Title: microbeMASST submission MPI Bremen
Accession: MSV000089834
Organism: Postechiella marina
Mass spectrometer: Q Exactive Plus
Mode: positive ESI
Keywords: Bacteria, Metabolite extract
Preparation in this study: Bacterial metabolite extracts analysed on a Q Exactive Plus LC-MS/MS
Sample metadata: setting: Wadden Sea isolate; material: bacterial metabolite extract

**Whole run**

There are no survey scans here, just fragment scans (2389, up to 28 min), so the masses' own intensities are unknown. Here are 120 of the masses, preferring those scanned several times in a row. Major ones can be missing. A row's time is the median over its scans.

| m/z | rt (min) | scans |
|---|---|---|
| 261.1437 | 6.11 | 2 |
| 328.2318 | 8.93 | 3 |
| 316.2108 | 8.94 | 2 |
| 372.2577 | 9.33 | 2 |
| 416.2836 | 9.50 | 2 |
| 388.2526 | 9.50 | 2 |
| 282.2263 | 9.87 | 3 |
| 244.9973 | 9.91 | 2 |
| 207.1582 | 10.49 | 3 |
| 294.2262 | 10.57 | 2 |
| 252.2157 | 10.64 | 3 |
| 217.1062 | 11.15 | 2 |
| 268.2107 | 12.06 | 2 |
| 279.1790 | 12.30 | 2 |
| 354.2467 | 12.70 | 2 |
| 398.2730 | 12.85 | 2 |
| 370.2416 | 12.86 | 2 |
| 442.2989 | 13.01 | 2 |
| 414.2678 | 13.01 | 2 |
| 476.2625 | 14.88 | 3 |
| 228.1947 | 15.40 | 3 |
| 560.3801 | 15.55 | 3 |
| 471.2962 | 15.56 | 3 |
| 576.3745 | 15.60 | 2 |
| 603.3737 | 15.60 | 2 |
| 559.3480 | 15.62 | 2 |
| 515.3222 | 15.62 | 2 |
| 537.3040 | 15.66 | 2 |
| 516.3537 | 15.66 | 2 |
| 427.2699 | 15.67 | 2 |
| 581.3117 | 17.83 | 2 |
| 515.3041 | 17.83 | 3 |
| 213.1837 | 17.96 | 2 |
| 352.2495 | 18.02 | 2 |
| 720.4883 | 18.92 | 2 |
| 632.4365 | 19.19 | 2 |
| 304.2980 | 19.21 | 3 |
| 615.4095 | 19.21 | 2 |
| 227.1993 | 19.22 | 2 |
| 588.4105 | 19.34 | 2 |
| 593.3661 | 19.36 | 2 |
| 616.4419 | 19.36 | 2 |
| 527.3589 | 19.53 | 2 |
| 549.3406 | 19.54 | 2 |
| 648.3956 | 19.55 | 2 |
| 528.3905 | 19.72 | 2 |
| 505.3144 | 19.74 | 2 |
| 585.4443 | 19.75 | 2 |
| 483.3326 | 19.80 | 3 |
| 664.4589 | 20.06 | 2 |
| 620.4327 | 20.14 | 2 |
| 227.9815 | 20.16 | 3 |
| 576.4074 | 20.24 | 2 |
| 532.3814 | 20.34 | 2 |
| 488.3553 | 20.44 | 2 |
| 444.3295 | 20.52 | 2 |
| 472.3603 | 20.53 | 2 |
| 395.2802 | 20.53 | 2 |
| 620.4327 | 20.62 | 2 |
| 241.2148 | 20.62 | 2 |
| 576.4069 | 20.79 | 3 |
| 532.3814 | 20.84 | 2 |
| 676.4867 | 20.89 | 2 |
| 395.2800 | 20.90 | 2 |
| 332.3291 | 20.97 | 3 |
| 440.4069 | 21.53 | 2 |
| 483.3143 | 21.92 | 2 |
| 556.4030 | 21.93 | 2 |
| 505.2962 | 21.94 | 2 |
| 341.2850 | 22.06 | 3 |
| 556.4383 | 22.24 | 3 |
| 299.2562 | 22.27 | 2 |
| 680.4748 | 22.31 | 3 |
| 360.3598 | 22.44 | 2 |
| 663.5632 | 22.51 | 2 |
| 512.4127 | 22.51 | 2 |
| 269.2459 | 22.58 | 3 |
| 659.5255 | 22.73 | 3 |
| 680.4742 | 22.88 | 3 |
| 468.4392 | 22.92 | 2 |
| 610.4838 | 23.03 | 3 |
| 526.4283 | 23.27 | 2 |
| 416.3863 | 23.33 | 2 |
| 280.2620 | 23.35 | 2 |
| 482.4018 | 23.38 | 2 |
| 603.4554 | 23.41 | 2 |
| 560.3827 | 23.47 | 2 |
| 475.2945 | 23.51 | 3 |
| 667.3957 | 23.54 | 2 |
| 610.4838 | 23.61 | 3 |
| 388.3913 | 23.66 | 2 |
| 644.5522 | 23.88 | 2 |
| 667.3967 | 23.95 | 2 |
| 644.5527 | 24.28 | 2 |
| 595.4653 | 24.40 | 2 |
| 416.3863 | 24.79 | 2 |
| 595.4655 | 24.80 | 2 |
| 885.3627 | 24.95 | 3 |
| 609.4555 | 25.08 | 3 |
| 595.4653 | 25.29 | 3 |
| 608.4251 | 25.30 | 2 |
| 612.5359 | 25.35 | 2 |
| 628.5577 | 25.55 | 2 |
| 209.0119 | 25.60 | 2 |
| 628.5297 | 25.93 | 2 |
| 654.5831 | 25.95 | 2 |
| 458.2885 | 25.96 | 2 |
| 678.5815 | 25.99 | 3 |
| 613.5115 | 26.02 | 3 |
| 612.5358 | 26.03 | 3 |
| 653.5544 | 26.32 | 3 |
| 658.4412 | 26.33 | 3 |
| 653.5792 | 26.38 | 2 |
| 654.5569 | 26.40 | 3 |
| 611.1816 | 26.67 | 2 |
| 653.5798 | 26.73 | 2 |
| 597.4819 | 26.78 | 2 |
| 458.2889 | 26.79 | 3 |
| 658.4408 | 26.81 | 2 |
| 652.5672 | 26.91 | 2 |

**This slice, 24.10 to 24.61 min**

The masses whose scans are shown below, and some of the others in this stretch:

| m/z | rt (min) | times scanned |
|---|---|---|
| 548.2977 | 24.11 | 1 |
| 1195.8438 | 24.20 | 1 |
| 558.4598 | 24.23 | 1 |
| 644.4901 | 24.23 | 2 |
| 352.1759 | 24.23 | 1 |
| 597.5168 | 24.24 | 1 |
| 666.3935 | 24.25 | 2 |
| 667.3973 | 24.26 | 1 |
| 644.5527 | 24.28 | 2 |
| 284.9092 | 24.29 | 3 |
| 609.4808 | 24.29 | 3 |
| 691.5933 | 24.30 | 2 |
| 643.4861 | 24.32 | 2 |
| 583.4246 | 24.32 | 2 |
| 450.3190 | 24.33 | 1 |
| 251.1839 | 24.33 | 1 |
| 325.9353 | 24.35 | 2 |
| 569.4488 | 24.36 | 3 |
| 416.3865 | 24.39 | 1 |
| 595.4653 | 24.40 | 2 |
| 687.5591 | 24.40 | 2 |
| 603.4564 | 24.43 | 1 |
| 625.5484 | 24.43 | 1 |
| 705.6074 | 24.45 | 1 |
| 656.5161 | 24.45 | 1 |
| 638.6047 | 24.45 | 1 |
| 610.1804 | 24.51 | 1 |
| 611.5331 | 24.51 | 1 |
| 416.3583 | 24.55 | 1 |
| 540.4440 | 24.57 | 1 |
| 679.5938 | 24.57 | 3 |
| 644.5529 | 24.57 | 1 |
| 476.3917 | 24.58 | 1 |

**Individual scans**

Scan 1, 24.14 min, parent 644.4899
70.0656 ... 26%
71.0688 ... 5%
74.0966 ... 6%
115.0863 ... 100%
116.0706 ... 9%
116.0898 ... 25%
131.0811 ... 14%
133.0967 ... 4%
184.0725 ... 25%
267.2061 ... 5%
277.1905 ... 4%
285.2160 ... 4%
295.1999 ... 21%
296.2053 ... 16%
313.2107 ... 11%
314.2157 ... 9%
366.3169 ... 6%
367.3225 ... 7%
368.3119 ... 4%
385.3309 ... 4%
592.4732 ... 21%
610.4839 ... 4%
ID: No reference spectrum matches. No formula scored well. Fragments with one fitting formula: 131.0811 C5H11N2O2+, 116.0706 C5H10NO2+, 115.0863 C5H11N2O+, 74.0966 C4H12N+, 70.0656 C4H8N+. Commonly read as 70.0656 (proline immonium), though other structures fit.

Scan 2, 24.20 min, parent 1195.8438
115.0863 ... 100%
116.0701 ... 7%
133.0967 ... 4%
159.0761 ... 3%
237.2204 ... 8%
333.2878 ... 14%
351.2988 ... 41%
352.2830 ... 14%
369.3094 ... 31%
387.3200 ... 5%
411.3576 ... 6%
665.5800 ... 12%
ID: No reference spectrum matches. No formula scored well. Fragments with one fitting formula: 116.0701 C5H10NO2+, 115.0863 C5H11N2O+.

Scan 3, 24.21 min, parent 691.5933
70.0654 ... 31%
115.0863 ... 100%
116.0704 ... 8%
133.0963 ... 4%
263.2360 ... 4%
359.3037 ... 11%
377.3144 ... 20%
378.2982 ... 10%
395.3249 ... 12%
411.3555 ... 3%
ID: Tentatively CCCCCC=CCC=CCCCCCCCCCC(=O)OC(CCCCCCCC)CCCCCCCC(=O)NC(CCCN)C(=O)O or a related isomer (C42H78N2O5, [M+H]+). Confidence 0.53.
Peak formulas, by exact mass:
  70.0654 = C4H8N+
  115.0863 = C5H11N2O+
  116.0704 = C5H10NO2+
  133.0963 = C5H13N2O2+
  359.3037 = C23H39N2O+
  377.3144 = C23H41N2O2+
  378.2982 = C23H40NO3+
  395.3249 = C23H43N2O3+

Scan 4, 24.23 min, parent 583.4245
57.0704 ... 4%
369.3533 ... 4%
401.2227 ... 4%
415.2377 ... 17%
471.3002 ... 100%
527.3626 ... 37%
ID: C37H60O3P+; most likely C37H59O3P as [M+H]+. No structure assigned. Confidence 0.83. Class: Benzene and substituted derivatives.
Peak formulas, by exact mass:
  415.2377 = C25H36O3P+ (C12H24 lost)
  471.3002 = C29H44O3P+ (C8H16 lost)
  527.3626 = C33H52O3P+ (C4H8 lost)
Chance of each structure for C37H59O3P [M+H]+:
  CCCCC(CC)COP1Oc2c(cc(C(C)(C)C)cc2C(C)(C)C)Cc2cc(C(C)(C)C)cc(C(C)(C)C)c2O1 (19%)
  CCCCCCCCOP1Oc2c(cc(C(C)(C)C)cc2C(C)(C)C)Cc2cc(C(C)(C)C)cc(C(C)(C)C)c2O1 (11%)
  CCCCCCCCOc1c(C(C)(C)C)cc(C(C)(C)C)c2c1Cc1cc(C(C)(C)C)cc(C(C)(C)C)c1OPO2 (3%)
  none of these (67%)

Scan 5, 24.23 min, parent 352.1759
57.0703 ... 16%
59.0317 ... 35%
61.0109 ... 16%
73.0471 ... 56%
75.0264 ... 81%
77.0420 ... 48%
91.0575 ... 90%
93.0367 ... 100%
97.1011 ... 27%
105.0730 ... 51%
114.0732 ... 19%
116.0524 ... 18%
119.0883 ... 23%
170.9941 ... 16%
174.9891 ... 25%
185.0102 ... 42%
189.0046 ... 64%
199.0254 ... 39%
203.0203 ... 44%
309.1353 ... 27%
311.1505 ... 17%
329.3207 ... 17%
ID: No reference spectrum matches. Ranked ion formulas (unconfirmed): C15H30NO6S+ 0.21. Fragments with one fitting formula: 97.1011 C7H13+, 57.0703 C4H9+.

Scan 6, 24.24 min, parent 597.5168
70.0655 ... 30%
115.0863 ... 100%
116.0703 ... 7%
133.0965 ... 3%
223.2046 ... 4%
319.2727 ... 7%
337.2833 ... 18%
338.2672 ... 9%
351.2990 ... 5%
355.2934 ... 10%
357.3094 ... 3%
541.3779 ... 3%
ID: C35H69N2O5+; most likely C35H68N2O5 as [M+H]+. No structure assigned. Confidence 1.00. Class: Carboxylic acids and derivatives.
Peak formulas, by exact mass:
  70.0655 = C4H8N+
  115.0863 = C5H11N2O+
  116.0703 = C5H10NO2+
  223.2046 = C15H27O+
  319.2727 = C20H35N2O+
  337.2833 = C20H37N2O2+
  338.2672 = C20H36NO3+
  351.2990 = C21H39N2O2+
  355.2934 = C20H39N2O3+
Chance of each structure for C35H68N2O5 [M+H]+:
  CCCCCCCCCCCCC(CC(=O)NC(CCCN)C(=O)O)OC(=O)CCCCCCCCCCCC(C)C (in silico) (10%)
  CC(C)CCCCCCCCCCCC(=O)OC(CCCCCCCCCC(C)C)CC(=O)NC(CCCN)C(=O)O (in silico) (5%)
  CCCCCCCCCCCCCCC(=O)OC(CCCCCCC)CCCCCCC(=O)NC(CCCN)C(=O)O (3%)
  5-amino-2-(9-undecanoyloxynonadecanoylamino)pentanoic acid, CCCCCCCCCCC(=O)OC(CCCCCCCCCC)CCCCCCCC(=O)NC(CCCN)C(=O)O (3%)
  none of these (79%)

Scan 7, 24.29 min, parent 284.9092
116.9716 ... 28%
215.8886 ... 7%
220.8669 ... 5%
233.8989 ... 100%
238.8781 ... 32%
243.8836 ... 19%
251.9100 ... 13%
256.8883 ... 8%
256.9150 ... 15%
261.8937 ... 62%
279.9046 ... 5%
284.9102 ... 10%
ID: Reads as inorganic or metal-containing ion. Confidence 0.80.

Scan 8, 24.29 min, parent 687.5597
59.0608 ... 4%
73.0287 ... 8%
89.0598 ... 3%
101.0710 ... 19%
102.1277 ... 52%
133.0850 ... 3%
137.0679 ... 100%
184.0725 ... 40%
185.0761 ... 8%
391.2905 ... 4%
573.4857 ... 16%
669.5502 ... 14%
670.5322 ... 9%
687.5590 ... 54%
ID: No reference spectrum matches. No formula scored well. Losses from the precursor: H2O to 669.5502. Fragments with one fitting formula: 102.1277 C6H16N+, 101.0710 C4H9N2O+, 73.0287 C3H5O2+.

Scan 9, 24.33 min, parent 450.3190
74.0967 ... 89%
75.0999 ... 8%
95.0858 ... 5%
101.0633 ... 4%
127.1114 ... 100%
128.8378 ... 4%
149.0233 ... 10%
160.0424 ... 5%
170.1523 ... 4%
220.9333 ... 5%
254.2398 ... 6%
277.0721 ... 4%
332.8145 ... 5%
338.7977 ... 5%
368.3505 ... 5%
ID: Best ion formula, uncertain: C26H44NO5+. Confidence 0.66.
Peak formulas, by exact mass:
  95.0858 = C7H11+
  127.1114 = C8H15O+
  149.0233 = C8H5O3+

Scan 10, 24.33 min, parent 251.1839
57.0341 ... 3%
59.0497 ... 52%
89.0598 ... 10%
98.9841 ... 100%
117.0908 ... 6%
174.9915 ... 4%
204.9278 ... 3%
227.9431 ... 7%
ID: Ion formula C12H27O5+; adduct and structure open. Much of the strong signal is not assigned to this ion.

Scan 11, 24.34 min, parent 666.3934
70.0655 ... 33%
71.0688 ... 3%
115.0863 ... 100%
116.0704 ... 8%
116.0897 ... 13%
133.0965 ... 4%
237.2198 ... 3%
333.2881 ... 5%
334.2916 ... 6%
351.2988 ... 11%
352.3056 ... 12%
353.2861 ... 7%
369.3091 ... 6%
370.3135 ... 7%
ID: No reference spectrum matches. No formula scored well. Fragments with one fitting formula: 116.0704 C5H10NO2+, 115.0863 C5H11N2O+, 70.0655 C4H8N+. Commonly read as 70.0655 (proline immonium), though other structures fit.

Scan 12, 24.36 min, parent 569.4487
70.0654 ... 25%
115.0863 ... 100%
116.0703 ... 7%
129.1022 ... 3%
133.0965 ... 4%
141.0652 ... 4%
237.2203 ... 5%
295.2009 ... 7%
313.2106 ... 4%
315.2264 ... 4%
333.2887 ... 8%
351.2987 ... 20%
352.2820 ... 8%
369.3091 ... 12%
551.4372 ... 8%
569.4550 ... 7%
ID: C32H61N2O6+; most likely C32H60N2O6 as [M+H]+. No structure assigned. Confidence 0.78. Class: Carboxylic acids and derivatives.
Peak formulas, by exact mass:
  70.0654 = C4H8N+
  115.0863 = C5H11N2O+
  116.0703 = C5H10NO2+
  133.0965 = C5H13N2O2+
  141.0652 = C6H9N2O2+
  237.2203 = C16H29O+
  295.2009 = C16H27N2O3+
  333.2887 = C21H37N2O+
  351.2987 = C21H39N2O2+
  352.2820 = C21H38NO3+
  369.3091 = C21H41N2O3+
  551.4372 = C32H59N2O5+ (H2O lost)
  569.4550 = precursor

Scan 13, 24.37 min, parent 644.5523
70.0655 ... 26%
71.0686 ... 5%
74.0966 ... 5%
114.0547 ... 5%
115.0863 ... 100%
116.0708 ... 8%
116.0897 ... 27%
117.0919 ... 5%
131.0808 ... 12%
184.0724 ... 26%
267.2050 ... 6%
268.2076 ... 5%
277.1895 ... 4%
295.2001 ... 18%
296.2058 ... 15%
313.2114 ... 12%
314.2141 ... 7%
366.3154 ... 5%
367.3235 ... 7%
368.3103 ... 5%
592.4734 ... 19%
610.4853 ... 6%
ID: Best ion formula, uncertain: C36H74N3O6+. Another ion of the same compound would help confirm this. Confidence 0.53.
Peak formulas, by exact mass:
  70.0655 = C4H8N+
  74.0966 = C4H12N+
  114.0547 = C5H8NO2+
  115.0863 = C5H11N2O+
  116.0708 = C5H10NO2+
  131.0808 = C5H11N2O2+
  267.2050 = C15H27N2O2+
  277.1895 = C16H25N2O2+
  295.2001 = C16H27N2O3+
  296.2058 = C13H30NO6+
  313.2114 = C16H29N2O4+

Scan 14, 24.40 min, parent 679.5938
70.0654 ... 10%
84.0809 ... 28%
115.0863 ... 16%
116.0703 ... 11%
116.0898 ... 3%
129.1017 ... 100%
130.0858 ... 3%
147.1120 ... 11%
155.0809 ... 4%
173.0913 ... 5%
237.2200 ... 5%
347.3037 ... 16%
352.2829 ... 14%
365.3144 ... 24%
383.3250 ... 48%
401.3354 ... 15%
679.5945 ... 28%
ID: C41H79N2O5+; most likely C41H78N2O5 as [M+H]+. No structure assigned. Confidence 0.74. Class: Carboxylic acids and derivatives.
Peak formulas, by exact mass:
  70.0654 = C4H8N+
  84.0809 = C5H10N+
  115.0863 = C5H11N2O+
  116.0703 = C5H10NO2+
  129.1017 = C6H13N2O+
  147.1120 = C6H15N2O2+
  173.0913 = C7H13N2O3+
  237.2200 = C16H29O+
  347.3037 = C22H39N2O+
  352.2829 = C21H38NO3+
  365.3144 = C22H41N2O2+
  383.3250 = C22H43N2O3+
  401.3354 = C22H45N2O4+
  679.5945 = precursor
Chance of each structure for C41H78N2O5 [M+H]+:
  CCCCCCCCCC=CCCCCCCCC(=O)OC(CCCCCCCC)CCCCCCCC(=O)NC(CCCN)C(=O)O (12%)
  CCCCCCCCC=CCCCCCCCC(=O)OC(CCCCCCCCCCCCCCC)CC(=O)NC(CCCN)C(=O)O (in silico) (7%)
  none of these (81%)

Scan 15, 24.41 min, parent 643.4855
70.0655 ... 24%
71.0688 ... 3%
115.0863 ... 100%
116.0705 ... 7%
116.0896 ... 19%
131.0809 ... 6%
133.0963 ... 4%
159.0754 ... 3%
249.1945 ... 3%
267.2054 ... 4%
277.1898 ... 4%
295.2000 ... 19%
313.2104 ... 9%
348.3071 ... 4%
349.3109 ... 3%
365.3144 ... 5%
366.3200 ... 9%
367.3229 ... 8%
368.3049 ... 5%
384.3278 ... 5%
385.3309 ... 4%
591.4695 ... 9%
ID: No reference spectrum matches. No formula scored well. Fragments with one fitting formula: 131.0809 C5H11N2O2+, 116.0705 C5H10NO2+, 115.0863 C5H11N2O+, 70.0655 C4H8N+. Commonly read as 70.0655 (proline immonium), though other structures fit.

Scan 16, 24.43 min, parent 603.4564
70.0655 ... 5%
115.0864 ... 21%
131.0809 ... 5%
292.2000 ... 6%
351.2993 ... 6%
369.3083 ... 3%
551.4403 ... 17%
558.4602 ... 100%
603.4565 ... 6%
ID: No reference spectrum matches. No formula scored well. Fragments with one fitting formula: 131.0809 C5H11N2O2+, 115.0864 C5H11N2O+, 70.0655 C4H8N+.

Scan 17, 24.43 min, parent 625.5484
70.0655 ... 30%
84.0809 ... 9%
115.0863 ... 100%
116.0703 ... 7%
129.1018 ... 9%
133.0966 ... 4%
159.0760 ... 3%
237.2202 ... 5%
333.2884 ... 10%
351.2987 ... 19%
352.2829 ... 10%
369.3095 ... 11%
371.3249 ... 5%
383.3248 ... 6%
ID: Tentatively CCCCCCCCCCCCCCCC(=O)OC(CCCCCCCCCCCCC)CC(=O)NC(CCCN)C(=O)O or a related isomer (C37H72N2O5, [M+H]+). Confidence 0.52. Class: Carboxylic acids and derivatives.
Peak formulas, by exact mass:
  70.0655 = C4H8N+
  84.0809 = C5H10N+
  115.0863 = C5H11N2O+
  116.0703 = C5H10NO2+
  129.1018 = C6H13N2O+
  133.0966 = C5H13N2O2+
  237.2202 = C16H29O+
  333.2884 = C21H37N2O+
  351.2987 = C21H39N2O2+
  352.2829 = C21H38NO3+
  369.3095 = C21H41N2O3+
  371.3249 = C21H43N2O3+
  383.3248 = C22H43N2O3+
Chance of each structure for C37H72N2O5 [M+H]+:
  CCCCCCCCCCCCCCCC(=O)OC(CCCCCCCCCCCCC)CC(=O)NC(CCCN)C(=O)O (42%)
  CCCCCCCCCCCCCCCC(=O)OC(CCCCCCCC)CCCCCCC(=O)NC(CCCN)C(=O)O (4%)
  none of these (54%)

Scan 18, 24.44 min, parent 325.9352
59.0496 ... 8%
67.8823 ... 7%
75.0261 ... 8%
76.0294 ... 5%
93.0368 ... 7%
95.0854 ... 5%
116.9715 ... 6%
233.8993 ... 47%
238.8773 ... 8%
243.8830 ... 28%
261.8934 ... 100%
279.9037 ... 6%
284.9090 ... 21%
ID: Reads as inorganic or metal-containing ion. Confidence 0.80.

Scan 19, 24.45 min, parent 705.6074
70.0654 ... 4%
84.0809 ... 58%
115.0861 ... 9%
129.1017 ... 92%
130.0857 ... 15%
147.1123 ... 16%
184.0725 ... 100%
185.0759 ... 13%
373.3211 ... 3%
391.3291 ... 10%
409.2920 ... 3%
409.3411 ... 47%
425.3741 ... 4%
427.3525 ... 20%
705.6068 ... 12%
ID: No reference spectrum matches. No formula scored well. Fragments with one fitting formula: 147.1123 C6H15N2O2+, 115.0861 C5H11N2O+, 84.0809 C5H10N+. Commonly read as 84.0809 (lysine or pipecolate immonium), though other structures fit.

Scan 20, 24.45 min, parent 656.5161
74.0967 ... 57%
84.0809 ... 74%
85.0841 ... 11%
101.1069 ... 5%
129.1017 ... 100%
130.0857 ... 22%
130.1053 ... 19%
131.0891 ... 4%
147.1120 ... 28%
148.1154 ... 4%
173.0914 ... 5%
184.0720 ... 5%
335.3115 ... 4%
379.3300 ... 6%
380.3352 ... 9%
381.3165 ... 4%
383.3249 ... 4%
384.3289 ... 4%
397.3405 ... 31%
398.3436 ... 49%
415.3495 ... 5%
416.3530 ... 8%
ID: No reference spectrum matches. No formula scored well. Fragments with one fitting formula: 173.0914 C7H13N2O3+, 147.1120 C6H15N2O2+, 84.0809 C5H10N+, 74.0967 C4H12N+. Commonly read as 84.0809 (lysine or pipecolate immonium), though other structures fit.

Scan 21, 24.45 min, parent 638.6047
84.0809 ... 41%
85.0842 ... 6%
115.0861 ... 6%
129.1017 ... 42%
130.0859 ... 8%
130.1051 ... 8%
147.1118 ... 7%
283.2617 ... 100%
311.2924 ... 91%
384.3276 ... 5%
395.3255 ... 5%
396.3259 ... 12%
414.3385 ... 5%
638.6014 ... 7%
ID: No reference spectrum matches. No formula scored well. Fragments with one fitting formula: 147.1118 C6H15N2O2+, 115.0861 C5H11N2O+, 84.0809 C5H10N+. Commonly read as 84.0809 (lysine or pipecolate immonium), though other structures fit.

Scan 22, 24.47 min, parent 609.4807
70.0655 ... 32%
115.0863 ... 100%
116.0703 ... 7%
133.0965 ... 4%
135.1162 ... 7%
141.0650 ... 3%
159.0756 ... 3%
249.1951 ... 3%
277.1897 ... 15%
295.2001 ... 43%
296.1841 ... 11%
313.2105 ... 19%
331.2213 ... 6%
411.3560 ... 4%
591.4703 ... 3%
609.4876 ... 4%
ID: C35H65N2O6+; most likely C35H64N2O6 as [M+H]+. No structure assigned. Confidence 0.81. Class: Carboxylic acids and derivatives.
Peak formulas, by exact mass:
  70.0655 = C4H8N+
  115.0863 = C5H11N2O+
  116.0703 = C5H10NO2+
  135.1162 = C10H15+
  277.1897 = C16H25N2O2+
  295.2001 = C16H27N2O3+
  296.1841 = C16H26NO4+
  313.2105 = C16H29N2O4+
  331.2213 = C16H31N2O5+
  411.3560 = C24H47N2O3+ (C11H18O3 lost)
  609.4876 = precursor

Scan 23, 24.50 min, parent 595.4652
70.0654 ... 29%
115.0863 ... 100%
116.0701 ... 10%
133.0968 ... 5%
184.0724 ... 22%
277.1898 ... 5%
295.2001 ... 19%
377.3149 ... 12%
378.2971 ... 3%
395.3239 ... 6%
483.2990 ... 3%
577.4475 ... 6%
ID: C34H63N2O6+; most likely C34H62N2O6 as [M+H]+. No structure assigned. Confidence 0.86.
Peak formulas, by exact mass:
  70.0654 = C4H8N+
  115.0863 = C5H11N2O+
  116.0701 = C5H10NO2+
  133.0968 = C5H13N2O2+
  277.1898 = C16H25N2O2+
  295.2001 = C16H27N2O3+
  377.3149 = C23H41N2O2+
  395.3239 = C23H43N2O3+

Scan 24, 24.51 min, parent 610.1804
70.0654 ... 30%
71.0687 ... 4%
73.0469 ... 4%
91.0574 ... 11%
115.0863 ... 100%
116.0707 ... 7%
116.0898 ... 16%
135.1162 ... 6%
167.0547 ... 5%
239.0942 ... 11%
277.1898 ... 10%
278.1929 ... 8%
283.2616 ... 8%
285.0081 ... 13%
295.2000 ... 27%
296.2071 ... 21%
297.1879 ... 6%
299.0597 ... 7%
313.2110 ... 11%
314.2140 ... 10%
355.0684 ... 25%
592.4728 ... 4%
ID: Reads as siloxane background ion. A better scan would help confirm this. Confidence 0.93.

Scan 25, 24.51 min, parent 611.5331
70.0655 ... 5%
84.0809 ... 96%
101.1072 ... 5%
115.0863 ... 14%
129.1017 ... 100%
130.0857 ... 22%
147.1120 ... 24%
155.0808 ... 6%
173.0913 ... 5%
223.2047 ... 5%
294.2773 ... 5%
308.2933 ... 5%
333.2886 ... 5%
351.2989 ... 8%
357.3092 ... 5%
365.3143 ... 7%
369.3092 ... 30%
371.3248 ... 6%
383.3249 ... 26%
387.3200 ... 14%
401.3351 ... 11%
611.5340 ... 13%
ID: Tentatively 5-amino-2-(9-undecanoyloxyicosanoylamino)pentanoic acid, CCCCCCCCCCCC(CCCCCCCC(=O)NC(CCCN)C(=O)O)OC(=O)CCCCCCCCCC or a related isomer (C36H70N2O5, [M+H]+). Confidence 0.53. Class: Carboxylic acids and derivatives.
Peak formulas, by exact mass:
  70.0655 = C4H8N+
  84.0809 = C5H10N+
  101.1072 = C5H13N2+
  115.0863 = C5H11N2O+
  129.1017 = C6H13N2O+
  130.0857 = C6H12NO2+
  147.1120 = C6H15N2O2+
  155.0808 = C7H11N2O2+
  173.0913 = C7H13N2O3+
  223.2047 = C15H27O+
  294.2773 = C19H36NO+
  308.2933 = C20H38NO+
  333.2886 = C21H37N2O+
  351.2989 = C21H39N2O2+
  357.3092 = C20H41N2O3+
  365.3143 = C22H41N2O2+
  369.3092 = C21H41N2O3+
  371.3248 = C21H43N2O3+
  383.3249 = C22H43N2O3+
  387.3200 = C21H43N2O4+
  401.3351 = C22H45N2O4+
  611.5340 = precursor

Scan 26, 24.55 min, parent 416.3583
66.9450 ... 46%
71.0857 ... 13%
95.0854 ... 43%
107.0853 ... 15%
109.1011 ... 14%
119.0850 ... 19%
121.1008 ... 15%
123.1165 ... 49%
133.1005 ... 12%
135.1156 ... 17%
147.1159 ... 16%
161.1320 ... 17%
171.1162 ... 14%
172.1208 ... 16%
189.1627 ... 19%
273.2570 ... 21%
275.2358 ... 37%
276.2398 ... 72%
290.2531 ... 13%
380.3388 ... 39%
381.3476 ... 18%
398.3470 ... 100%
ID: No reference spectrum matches. No formula scored well. Losses from the precursor: 2 H2O to 380.3388. Fragments with one fitting formula: 171.1162 C13H15+, 161.1320 C12H17+, 147.1159 C11H15+, 135.1156 C10H15+, 133.1005 C10H13+, 123.1165 C9H15+, 121.1008 C9H13+, 119.0850 C9H11+, 109.1011 C8H13+, 107.0853 C8H11+, 95.0854 C7H11+, 71.0857 C5H11+.

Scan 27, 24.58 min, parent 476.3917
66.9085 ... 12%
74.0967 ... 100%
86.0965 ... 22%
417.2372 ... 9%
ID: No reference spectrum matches. Ranked ion formulas (unconfirmed): C26H54NO6+ 0.49. Fragments with one fitting formula: 86.0965 C5H12N+, 74.0967 C4H12N+.

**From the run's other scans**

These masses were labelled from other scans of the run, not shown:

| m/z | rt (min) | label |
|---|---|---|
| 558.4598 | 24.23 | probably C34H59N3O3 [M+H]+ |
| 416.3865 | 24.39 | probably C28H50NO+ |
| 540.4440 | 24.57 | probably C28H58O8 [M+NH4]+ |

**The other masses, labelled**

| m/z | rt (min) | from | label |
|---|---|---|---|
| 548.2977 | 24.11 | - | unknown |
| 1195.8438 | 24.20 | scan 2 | unknown |
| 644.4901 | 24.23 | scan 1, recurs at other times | unknown (perhaps background, or a peak's tail) |
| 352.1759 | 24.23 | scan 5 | unknown |
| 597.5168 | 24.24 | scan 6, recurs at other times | probably C35H68N2O5 [M+H]+ (perhaps background, or a peak's tail) |
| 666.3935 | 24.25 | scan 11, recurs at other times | unknown (perhaps background, or a peak's tail) |
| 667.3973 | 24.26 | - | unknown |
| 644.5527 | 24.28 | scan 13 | tentatively C36H74N3O6+ |
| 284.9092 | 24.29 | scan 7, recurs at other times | probably an inorganic or metal-containing ion (perhaps background, or a peak's tail) |
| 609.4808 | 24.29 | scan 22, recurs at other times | probably C35H64N2O6 [M+H]+ (perhaps background, or a peak's tail) |
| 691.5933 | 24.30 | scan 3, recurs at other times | tentatively CCCCCC=CCC=CCCCCCCCCCC(=O)OC(CCCCCCCC)CCCCCCCC(=O)NC(CCCN)C(=O)O or an isomer, C42H78N2O5 [M+H]+ (perhaps background, or a peak's tail) |
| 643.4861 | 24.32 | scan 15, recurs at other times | unknown (perhaps background, or a peak's tail) |
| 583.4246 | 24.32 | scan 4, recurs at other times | probably C37H59O3P [M+H]+ (perhaps background, or a peak's tail) |
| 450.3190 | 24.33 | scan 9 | tentatively C26H44NO5+ |
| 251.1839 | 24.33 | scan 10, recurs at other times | probably C12H27O5+ (the spectrum may be mixed) (perhaps background, or a peak's tail) |
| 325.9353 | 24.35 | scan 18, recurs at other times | probably an inorganic or metal-containing ion (perhaps background, or a peak's tail) |
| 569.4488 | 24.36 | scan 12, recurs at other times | probably C32H60N2O6 [M+H]+ (perhaps background, or a peak's tail) |
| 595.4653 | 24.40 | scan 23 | probably C34H62N2O6 [M+H]+ |
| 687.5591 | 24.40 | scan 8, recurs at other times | unknown (perhaps background, or a peak's tail) |
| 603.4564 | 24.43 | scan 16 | unknown |
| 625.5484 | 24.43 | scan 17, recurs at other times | tentatively CCCCCCCCCCCCCCCC(=O)OC(CCCCCCCCCCCCC)CC(=O)NC(CCCN)C(=O)O or an isomer, C37H72N2O5 [M+H]+ (perhaps background, or a peak's tail) |
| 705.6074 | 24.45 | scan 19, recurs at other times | unknown (perhaps background, or a peak's tail) |
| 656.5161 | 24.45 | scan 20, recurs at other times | unknown (perhaps background, or a peak's tail) |
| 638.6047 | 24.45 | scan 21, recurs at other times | unknown (perhaps background, or a peak's tail) |
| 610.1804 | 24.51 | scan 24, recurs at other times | probably a siloxane background ion (perhaps background, or a peak's tail) |
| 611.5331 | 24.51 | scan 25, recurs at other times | tentatively 5-amino-2-(9-undecanoyloxyicosanoylamino)pentanoic acid or an isomer, C36H70N2O5 [M+H]+ (perhaps background, or a peak's tail) |
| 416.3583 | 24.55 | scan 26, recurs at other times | unknown (perhaps background, or a peak's tail) |
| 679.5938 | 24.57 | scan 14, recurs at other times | probably C41H78N2O5 [M+H]+ (perhaps background, or a peak's tail) |
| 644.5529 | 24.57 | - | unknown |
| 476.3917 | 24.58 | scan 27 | unknown |